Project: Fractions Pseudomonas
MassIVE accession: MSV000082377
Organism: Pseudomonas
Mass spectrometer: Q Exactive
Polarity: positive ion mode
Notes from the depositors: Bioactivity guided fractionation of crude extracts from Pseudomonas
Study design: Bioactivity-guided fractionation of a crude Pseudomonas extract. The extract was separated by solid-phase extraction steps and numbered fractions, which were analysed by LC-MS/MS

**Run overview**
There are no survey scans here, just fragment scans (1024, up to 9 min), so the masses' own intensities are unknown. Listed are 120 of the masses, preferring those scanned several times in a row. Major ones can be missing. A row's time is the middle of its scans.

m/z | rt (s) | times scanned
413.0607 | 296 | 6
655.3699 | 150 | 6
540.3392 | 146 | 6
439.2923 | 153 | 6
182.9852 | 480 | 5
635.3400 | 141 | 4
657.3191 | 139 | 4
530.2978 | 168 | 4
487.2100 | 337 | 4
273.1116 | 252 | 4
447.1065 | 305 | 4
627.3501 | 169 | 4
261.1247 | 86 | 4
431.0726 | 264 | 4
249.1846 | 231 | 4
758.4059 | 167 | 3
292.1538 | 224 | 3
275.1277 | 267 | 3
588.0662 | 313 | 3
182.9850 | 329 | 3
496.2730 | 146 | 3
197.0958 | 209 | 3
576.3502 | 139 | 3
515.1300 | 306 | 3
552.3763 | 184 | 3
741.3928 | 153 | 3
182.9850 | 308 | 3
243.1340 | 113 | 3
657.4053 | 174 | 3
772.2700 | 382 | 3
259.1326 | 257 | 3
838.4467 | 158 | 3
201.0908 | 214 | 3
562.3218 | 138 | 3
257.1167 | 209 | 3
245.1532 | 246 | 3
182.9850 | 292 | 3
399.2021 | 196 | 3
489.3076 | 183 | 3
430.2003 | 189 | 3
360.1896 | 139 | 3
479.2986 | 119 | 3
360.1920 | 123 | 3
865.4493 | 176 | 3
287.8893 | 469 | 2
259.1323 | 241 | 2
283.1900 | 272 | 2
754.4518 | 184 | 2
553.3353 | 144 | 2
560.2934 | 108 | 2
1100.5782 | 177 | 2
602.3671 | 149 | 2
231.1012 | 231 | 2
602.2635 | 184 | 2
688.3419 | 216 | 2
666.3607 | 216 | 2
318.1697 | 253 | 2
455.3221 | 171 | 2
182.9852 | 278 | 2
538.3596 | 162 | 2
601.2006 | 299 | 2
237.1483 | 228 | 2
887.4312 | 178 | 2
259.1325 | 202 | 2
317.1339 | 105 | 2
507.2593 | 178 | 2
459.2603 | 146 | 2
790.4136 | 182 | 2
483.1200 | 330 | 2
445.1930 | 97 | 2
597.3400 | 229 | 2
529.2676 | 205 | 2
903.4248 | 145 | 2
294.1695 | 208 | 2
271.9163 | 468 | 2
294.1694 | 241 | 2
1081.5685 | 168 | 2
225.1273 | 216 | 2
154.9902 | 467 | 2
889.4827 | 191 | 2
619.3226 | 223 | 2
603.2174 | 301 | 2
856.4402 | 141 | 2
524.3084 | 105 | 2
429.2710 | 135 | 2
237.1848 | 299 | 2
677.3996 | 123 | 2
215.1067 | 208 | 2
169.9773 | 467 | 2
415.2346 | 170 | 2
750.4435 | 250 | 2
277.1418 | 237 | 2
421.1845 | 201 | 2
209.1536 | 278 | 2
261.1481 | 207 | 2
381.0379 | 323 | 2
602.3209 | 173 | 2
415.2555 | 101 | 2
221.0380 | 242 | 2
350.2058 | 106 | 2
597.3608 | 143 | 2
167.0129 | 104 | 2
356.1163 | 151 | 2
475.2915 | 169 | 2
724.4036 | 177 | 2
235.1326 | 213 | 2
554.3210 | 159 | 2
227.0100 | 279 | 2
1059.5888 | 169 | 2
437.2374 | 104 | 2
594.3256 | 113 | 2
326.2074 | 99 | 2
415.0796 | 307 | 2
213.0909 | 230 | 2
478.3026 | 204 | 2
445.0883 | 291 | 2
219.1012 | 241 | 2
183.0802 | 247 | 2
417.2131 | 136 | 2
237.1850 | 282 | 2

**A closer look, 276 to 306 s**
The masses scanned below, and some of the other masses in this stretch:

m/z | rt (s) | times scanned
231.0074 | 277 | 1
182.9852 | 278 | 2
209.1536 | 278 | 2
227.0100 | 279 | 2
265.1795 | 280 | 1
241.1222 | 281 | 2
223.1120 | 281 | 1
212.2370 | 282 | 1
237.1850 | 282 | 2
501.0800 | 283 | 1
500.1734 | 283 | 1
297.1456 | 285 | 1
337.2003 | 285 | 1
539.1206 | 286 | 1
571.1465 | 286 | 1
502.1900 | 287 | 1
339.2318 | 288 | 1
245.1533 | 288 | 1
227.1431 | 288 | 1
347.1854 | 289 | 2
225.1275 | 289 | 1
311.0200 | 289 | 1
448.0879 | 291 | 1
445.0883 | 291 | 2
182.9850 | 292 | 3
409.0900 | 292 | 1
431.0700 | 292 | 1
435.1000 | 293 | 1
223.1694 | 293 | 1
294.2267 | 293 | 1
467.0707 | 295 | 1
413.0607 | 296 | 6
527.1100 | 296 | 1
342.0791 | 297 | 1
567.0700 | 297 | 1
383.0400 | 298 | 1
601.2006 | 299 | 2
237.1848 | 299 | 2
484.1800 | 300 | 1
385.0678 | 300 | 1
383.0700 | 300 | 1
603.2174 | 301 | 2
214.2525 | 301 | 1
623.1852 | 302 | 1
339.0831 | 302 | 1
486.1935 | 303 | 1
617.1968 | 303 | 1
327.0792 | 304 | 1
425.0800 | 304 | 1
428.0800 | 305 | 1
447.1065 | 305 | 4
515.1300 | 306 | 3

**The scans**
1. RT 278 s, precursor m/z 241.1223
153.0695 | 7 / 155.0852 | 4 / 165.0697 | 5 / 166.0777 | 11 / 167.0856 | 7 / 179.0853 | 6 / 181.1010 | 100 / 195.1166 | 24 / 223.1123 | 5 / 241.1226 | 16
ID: Composition C16H17O2+; not identified further.
Peak assignments: 241.1226: precursor; 223.1123: C16H15O+ loss of H2O; 195.1166: C15H15+ loss of CH2O2; 181.1010: C14H13+ loss of C2H4O2; 179.0853: C14H11+ loss of C2H6O2; 167.0856: C13H11+ loss of C3H6O2; 166.0777: C13H10+•; 165.0697: C13H9+ loss of C3H8O2; 155.0852: C12H11+ loss of C4H6O2; 153.0695: C12H9+ loss of C4H8O2

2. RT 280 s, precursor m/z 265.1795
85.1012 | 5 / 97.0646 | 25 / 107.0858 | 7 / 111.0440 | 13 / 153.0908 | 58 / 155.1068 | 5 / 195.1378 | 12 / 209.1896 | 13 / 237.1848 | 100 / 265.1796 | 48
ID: Composition C16H25O3+; not identified further.
Peak assignments: 265.1796: precursor; 237.1848: C15H25O2+ loss of CO; 209.1896: C14H25O+ loss of C2O2; 195.1378: C12H19O2+ loss of C4H6O; 155.1068: C9H15O2+; 153.0908: C9H13O2+; 111.0440: C6H7O2+; 107.0858: C8H11+; 97.0646: C6H9O+; 85.1012: C6H13+

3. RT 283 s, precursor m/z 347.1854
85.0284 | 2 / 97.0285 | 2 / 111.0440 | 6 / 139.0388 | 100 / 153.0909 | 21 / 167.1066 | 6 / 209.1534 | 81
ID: Composition C20H27O5+; not identified further.
Peak assignments: 209.1534: C13H21O2+; 167.1066: C10H15O2+; 153.0909: C9H13O2+; 139.0388: C7H7O3+; 111.0440: C6H7O2+

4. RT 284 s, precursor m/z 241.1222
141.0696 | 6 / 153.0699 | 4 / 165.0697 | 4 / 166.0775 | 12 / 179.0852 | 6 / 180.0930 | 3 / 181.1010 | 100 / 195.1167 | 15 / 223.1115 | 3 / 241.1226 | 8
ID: Composition C16H17O2+; not identified further.
Peak assignments: 241.1226: precursor; 195.1167: C15H15+ loss of CH2O2; 181.1010: C14H13+ loss of C2H4O2; 179.0852: C14H11+ loss of C2H6O2; 166.0775: C13H10+•; 165.0697: C13H9+ loss of C3H8O2; 141.0696: C11H9+

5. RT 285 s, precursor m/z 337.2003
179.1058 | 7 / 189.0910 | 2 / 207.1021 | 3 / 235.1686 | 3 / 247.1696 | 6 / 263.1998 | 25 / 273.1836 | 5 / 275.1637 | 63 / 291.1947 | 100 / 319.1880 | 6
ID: C19H29O5+; most likely C19H28O5 as [M+H]+. No structure assigned.
Peak assignments: 291.1947: C18H27O3+ loss of CH2O2; 275.1637: C17H23O3+ loss of C2H6O2; 273.1836: C18H25O2+ loss of CH2O2 + H2O; 263.1998: C17H27O2+ loss of C2H2O3; 247.1696: C16H23O2+ loss of C3H6O3; 179.1058: C11H15O2+

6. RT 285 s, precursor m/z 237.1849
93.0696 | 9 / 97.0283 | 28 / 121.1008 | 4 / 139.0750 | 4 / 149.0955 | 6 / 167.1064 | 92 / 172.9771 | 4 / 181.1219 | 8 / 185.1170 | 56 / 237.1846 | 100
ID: Composition C15H25O2+; not identified further.
Peak assignments: 237.1846: precursor; 181.1219: C11H17O2+ loss of C4H8; 167.1064: C10H15O2+ loss of C5H10; 149.0955: C10H13O+ loss of C5H12O; 139.0750: C8H11O2+ loss of C7H14; 121.1008: C9H13+; 97.0283: C5H5O2+; 93.0696: C7H9+

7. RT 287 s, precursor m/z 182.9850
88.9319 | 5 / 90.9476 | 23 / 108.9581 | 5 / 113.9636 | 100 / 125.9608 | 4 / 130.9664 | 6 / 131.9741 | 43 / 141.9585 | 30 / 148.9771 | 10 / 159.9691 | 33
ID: Reads as inorganic or metal-containing ion.

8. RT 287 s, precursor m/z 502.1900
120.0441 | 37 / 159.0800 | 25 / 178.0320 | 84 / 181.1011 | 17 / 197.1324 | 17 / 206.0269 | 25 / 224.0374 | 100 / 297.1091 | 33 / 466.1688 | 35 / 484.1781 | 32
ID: Tentative composition C26H32NO7S+.
Peak assignments: 484.1781: C26H30NO6S+ loss of H2O; 466.1688: C26H28NO5S+ loss of 2 H2O; 224.0374: C10H10NO3S+; 206.0269: C10H8NO2S+; 197.1324: C15H17+; 181.1011: C14H13+; 178.0320: C9H8NOS+; 159.0800: C11H11O+; 120.0441: C7H6NO+

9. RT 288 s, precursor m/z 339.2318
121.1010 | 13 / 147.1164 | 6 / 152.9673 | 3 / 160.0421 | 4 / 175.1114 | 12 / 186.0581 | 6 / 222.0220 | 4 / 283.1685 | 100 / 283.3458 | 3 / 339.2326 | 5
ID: Composition C23H31O2+; not identified further.
Peak assignments: 339.2326: precursor; 283.1685: C19H23O2+ loss of C4H8; 175.1114: C12H15O+; 147.1164: C11H15+; 121.1010: C9H13+

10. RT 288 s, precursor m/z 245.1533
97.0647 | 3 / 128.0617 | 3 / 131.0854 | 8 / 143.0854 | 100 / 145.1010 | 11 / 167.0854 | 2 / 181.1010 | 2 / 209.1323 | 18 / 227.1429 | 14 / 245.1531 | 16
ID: Composition C16H21O2+; not identified further.
Peak assignments: 245.1531: precursor; 227.1429: C16H19O+ loss of H2O; 209.1323: C16H17+ loss of 2 H2O; 145.1010: C11H13+; 143.0854: C11H11+; 131.0854: C10H11+

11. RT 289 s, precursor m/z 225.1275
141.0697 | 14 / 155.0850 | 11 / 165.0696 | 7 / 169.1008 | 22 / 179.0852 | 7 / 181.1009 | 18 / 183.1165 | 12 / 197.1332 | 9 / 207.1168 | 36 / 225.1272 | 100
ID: Composition C16H17O+; not identified further.
Peak assignments: 225.1272: precursor; 207.1168: C16H15+ loss of H2O; 197.1332: C15H17+ loss of CO; 183.1165: C14H15+ loss of C2H2O; 181.1009: C14H13+ loss of C2H4O; 179.0852: C14H11+ loss of C2H6O; 169.1008: C13H13+ loss of C3H4O; 165.0696: C13H9+ loss of C3H8O; 155.0850: C12H11+ loss of C4H6O; 141.0697: C11H9+ loss of C5H8O

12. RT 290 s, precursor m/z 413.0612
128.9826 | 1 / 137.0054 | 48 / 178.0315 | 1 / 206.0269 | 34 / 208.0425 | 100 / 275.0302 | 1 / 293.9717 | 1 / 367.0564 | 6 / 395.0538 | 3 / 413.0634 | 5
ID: Probably not a sample metabolite as such: iron adduct ion, FeC12H23NO11+.

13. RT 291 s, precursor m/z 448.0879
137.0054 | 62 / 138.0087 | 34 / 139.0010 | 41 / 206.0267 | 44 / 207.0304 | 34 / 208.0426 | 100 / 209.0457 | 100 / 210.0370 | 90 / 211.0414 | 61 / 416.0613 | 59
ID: C21H22NO6S2+; most likely C21H21NO6S2 as [M+H]+. No structure assigned. This scan alone may not settle the call.
Peak assignments: 416.0613: C20H18NO5S2+ loss of CH4O; 210.0370: C13H8NS+; 209.0457: C11H13S2+; 208.0426: C10H10NO2S+; 207.0304: C11H11S2+; 206.0267: C10H8NO2S+; 137.0054: C7H5OS+

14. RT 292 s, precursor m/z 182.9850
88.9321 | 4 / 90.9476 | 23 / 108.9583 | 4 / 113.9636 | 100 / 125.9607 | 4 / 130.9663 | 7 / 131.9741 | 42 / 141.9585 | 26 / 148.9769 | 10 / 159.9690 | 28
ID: Probably not a sample metabolite as such: iron adduct ion, FeC5H7N2O2+.

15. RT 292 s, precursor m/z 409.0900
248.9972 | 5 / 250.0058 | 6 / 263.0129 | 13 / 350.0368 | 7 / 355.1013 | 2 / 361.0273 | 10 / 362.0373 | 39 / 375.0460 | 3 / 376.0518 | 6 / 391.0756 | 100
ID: Candidate ion formulas, none certain: C20H20Cl2FN2O2+ 0.46; C21H20ClFKN2O+ 0.42. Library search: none.

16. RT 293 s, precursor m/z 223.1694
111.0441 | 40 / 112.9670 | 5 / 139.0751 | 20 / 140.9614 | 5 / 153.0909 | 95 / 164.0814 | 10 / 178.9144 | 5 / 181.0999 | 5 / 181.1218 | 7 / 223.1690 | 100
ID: Candidate ion formulas, none certain: C14H23O2+ 0.62. If C14H23O2+: assigned product ions: 181.1218 C11H17O2+, 153.0909 C9H13O2+, 139.0751 C8H11O2+, 111.0441 C6H7O2+. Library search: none.

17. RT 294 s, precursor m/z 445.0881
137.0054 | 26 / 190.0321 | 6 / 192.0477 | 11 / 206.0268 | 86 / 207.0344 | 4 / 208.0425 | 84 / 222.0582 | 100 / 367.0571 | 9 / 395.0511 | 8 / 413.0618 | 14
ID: Tentative composition C21H21N2O5S2+.
Peak assignments: 413.0618: C20H17N2O4S2+ loss of CH4O; 395.0511: C20H15N2O3S2+; 367.0571: C19H15N2O2S2+ loss of C2H6O3; 222.0582: C11H12NO2S+; 208.0425: C10H10NO2S+; 206.0268: C10H8NO2S+; 192.0477: C10H10NOS+; 190.0321: C10H8NOS+; 137.0054: C7H5OS+

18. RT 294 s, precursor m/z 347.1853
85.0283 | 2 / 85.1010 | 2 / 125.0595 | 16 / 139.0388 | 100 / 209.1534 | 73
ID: Composition C20H27O5+; not identified further.
Peak assignments: 209.1534: C13H21O2+; 139.0388: C7H7O3+; 125.0595: C7H9O2+

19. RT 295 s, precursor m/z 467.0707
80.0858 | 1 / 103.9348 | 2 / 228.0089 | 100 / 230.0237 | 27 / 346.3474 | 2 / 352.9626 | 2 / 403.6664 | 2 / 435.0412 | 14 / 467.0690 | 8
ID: Tentative composition C21H20N2NaO5S2+. Another ion of the same compound would help confirm this.
Peak assignments: 467.0690: precursor; 228.0089: C10H7NNaO2S+

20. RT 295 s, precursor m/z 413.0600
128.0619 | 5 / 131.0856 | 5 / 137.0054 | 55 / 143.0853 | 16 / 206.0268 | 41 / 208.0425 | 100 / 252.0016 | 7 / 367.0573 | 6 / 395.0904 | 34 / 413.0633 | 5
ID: Probably not a sample metabolite as such: iron adduct ion, FeC12H23NO11+.

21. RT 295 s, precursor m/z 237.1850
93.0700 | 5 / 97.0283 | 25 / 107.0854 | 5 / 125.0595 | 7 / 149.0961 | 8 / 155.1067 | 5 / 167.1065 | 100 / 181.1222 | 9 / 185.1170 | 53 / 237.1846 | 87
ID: Composition C15H25O2+; not identified further.
Peak assignments: 237.1846: precursor; 181.1222: C11H17O2+ loss of C4H8; 167.1065: C10H15O2+ loss of C5H10; 155.1067: C9H15O2+ loss of C6H10; 149.0961: C10H13O+ loss of C5H12O; 125.0595: C7H9O2+; 107.0854: C8H11+; 97.0283: C5H5O2+; 93.0700: C7H9+

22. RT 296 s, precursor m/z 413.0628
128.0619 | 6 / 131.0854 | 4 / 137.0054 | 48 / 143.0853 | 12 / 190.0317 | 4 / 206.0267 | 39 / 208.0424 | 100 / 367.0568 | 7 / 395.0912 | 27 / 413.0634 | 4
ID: Probably not a sample metabolite as such: iron adduct ion, FeC12H23NO11+.

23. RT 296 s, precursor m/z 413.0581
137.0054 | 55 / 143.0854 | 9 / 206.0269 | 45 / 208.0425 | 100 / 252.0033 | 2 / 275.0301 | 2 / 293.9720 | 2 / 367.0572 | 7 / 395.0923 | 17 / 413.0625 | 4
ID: Low-mass fragments fit 143.0854 C11H11+. Candidate ion formulas, none certain: C15H17N4O6S2+ 0.29. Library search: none.

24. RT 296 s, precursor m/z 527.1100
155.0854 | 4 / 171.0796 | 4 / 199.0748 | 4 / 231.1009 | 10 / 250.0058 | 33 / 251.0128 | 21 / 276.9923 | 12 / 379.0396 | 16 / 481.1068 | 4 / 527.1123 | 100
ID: Low-mass fragments fit 155.0854 C12H11+. Candidate ion formulas, none certain: C25H23N2O9S+ 0.08. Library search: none.

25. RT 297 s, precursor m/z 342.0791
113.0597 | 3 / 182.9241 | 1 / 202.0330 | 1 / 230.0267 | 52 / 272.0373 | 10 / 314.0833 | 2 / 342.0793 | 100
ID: Formula only (level 4): C18H15NO4S, [M+H]+.
Peak assignments: 342.0793: precursor; 272.0373: C14H10NO3S+ loss of C4H6O; 230.0267: C12H8NO2S+; 113.0597: C6H9O2+

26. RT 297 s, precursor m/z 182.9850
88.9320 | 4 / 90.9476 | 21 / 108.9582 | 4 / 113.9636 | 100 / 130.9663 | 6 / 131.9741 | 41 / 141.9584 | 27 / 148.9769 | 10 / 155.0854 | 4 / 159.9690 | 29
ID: Probably not a sample metabolite as such: iron adduct ion, FeC5H7N2O2+.

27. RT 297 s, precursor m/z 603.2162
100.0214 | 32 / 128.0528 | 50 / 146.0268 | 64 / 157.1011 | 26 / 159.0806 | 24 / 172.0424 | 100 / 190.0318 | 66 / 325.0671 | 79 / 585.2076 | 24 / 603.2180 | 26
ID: Neutral losses: H2O to 585.2076. Low-mass fragments fit 157.1011 C12H13+. Candidate ion formulas, none certain: C33H35N2O7S+ 0.40. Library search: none.

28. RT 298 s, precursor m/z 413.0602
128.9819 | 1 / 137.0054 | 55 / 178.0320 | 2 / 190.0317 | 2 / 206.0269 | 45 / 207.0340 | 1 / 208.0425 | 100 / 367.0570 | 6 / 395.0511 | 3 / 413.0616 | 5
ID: Probably not a sample metabolite as such: iron adduct ion, FeC12H23NO11+.

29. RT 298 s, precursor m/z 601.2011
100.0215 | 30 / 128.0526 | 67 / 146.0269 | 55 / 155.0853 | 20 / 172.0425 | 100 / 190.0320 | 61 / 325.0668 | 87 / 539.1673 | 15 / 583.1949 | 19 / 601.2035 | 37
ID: Tentative composition C30H37N2O7S2+.
Peak assignments: 601.2035: precursor; 583.1949: C30H35N2O6S2+ loss of H2O; 539.1673: C28H31N2O5S2+ loss of C2H6O2; 190.0320: C10H8NOS+; 172.0425: C7H10NO2S+; 155.0853: C12H11+; 146.0269: C5H8NO2S+; 128.0526: C6H10NS+; 100.0215: C4H6NS+

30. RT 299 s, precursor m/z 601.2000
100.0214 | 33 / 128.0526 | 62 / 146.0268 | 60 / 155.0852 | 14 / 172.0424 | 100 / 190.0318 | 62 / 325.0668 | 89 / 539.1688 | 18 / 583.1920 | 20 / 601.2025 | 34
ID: Tentative composition C30H37N2O7S2+.
Peak assignments: 601.2025: precursor; 583.1920: C30H35N2O6S2+ loss of H2O; 539.1688: C28H31N2O5S2+ loss of C2H6O2; 190.0318: C10H8NOS+; 172.0424: C7H10NO2S+; 155.0852: C12H11+; 146.0268: C5H8NO2S+; 128.0526: C6H10NS+; 100.0214: C4H6NS+

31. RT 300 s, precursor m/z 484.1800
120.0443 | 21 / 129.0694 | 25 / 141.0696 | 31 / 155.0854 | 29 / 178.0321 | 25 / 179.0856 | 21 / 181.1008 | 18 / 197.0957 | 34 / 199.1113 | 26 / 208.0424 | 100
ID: Tentative composition C26H30NO6S+.
Peak assignments: 208.0424: C10H10NO2S+; 199.1113: C14H15O+; 197.0957: C14H13O+; 181.1008: C14H13+; 179.0856: C14H11+; 178.0321: C9H8NOS+; 155.0854: C12H11+; 141.0696: C11H9+; 129.0694: C10H9+; 120.0443: C7H6NO+

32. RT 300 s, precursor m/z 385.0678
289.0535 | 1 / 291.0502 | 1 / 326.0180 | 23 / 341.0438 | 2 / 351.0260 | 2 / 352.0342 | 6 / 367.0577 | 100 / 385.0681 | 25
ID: Neutral losses: H2O to 367.0577. Candidate ion formulas, none certain: C17H18ClO8+ 0.50; C18H18KO7+ 0.49. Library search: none.

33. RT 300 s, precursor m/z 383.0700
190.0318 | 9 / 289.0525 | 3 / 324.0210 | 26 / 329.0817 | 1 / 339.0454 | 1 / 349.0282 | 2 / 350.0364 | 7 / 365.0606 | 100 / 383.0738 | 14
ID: Neutral losses: H2O to 365.0606. Candidate ion formulas, none certain: C21H17Cl2N2O+ 0.19; C13H16N2NaO10+ 0.16. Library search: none.

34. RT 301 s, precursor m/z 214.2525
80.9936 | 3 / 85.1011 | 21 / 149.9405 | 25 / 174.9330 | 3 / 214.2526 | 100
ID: Composition C14H32N+; not identified further.

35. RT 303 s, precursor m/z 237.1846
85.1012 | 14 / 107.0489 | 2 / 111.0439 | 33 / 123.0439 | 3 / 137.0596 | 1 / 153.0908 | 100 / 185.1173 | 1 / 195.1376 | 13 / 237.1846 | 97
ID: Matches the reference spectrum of 2-n-hexyl-5-n-propylresorcinol. Formula C15H24O2, ion [M+H]+, structure c1(O)cc(CCC)cc(O)c1CCCCCC. Class: Benzenoids > Benzene and substituted derivatives.
Peak assignments: 237.1846: precursor; 195.1376: C12H19O2+ loss of C3H6; 153.0908: C9H13O2+ (*c1c(O)cc(CCC)cc1O); 123.0439: C7H7O2+; 111.0439: C6H7O2+; 107.0489: C7H7O+; 85.1012: C6H13+ (*CCCCCC)

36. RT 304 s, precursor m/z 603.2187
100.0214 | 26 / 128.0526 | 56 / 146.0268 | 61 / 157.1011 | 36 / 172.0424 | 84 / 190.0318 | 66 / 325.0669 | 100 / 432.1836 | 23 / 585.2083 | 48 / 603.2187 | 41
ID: Neutral losses: H2O to 585.2083. Low-mass fragments fit 157.1011 C12H13+. No formula scored well. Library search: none.

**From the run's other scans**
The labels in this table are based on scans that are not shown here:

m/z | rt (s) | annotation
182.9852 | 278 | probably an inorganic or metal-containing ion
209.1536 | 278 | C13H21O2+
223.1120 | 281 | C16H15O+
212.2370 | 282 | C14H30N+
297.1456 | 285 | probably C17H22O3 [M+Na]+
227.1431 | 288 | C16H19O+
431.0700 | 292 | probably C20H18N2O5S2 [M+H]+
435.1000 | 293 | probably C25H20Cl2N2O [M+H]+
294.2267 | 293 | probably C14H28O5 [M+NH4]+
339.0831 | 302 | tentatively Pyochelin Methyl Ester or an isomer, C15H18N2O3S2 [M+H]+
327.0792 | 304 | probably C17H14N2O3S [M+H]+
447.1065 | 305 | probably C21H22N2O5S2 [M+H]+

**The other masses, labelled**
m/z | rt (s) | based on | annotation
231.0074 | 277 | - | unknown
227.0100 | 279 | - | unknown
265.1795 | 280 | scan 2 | C16H25O3+
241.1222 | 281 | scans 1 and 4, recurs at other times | C16H17O2+ (perhaps background, or a peak's tail)
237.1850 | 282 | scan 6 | C15H25O2+
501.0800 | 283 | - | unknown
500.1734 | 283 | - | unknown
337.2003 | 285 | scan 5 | probably C19H28O5 [M+H]+
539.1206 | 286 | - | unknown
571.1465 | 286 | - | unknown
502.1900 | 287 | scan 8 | tentatively C26H32NO7S+
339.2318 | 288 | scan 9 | C23H31O2+
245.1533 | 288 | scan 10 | C16H21O2+
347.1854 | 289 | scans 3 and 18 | C20H27O5+
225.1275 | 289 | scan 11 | C16H17O+
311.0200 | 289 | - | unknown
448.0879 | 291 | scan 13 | probably C21H21NO6S2 [M+H]+
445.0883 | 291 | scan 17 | tentatively C21H21N2O5S2+
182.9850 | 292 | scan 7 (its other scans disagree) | probably an inorganic or metal-containing ion
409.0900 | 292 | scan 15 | unknown
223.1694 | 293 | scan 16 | unknown
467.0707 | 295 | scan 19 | tentatively C21H20N2NaO5S2+
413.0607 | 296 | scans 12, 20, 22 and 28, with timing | probably [M+H-H2O]+ of the molecule that gives 431.0700 (C20H18N2O5S2)
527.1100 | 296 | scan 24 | unknown
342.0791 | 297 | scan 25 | probably C18H15NO4S [M+H]+
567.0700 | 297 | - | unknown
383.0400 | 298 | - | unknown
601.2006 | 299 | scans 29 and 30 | tentatively C30H37N2O7S2+
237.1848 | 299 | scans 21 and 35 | putatively 2-n-hexyl-5-n-propylresorcinol, C15H24O2 [M+H]+
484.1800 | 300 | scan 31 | tentatively C26H30NO6S+
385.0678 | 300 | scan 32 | unknown
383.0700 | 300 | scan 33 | unknown
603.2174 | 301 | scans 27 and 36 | unknown
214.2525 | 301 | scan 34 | probably C14H32N+
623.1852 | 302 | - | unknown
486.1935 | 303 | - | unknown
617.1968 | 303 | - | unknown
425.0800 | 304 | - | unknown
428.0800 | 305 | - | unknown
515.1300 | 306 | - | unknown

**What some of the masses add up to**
- At 292 s, 2 masses probably come from one molecule, C20H18N2O5S2: 431.0700 [M+H]+ and 413.0607 [M+H-H2O]+.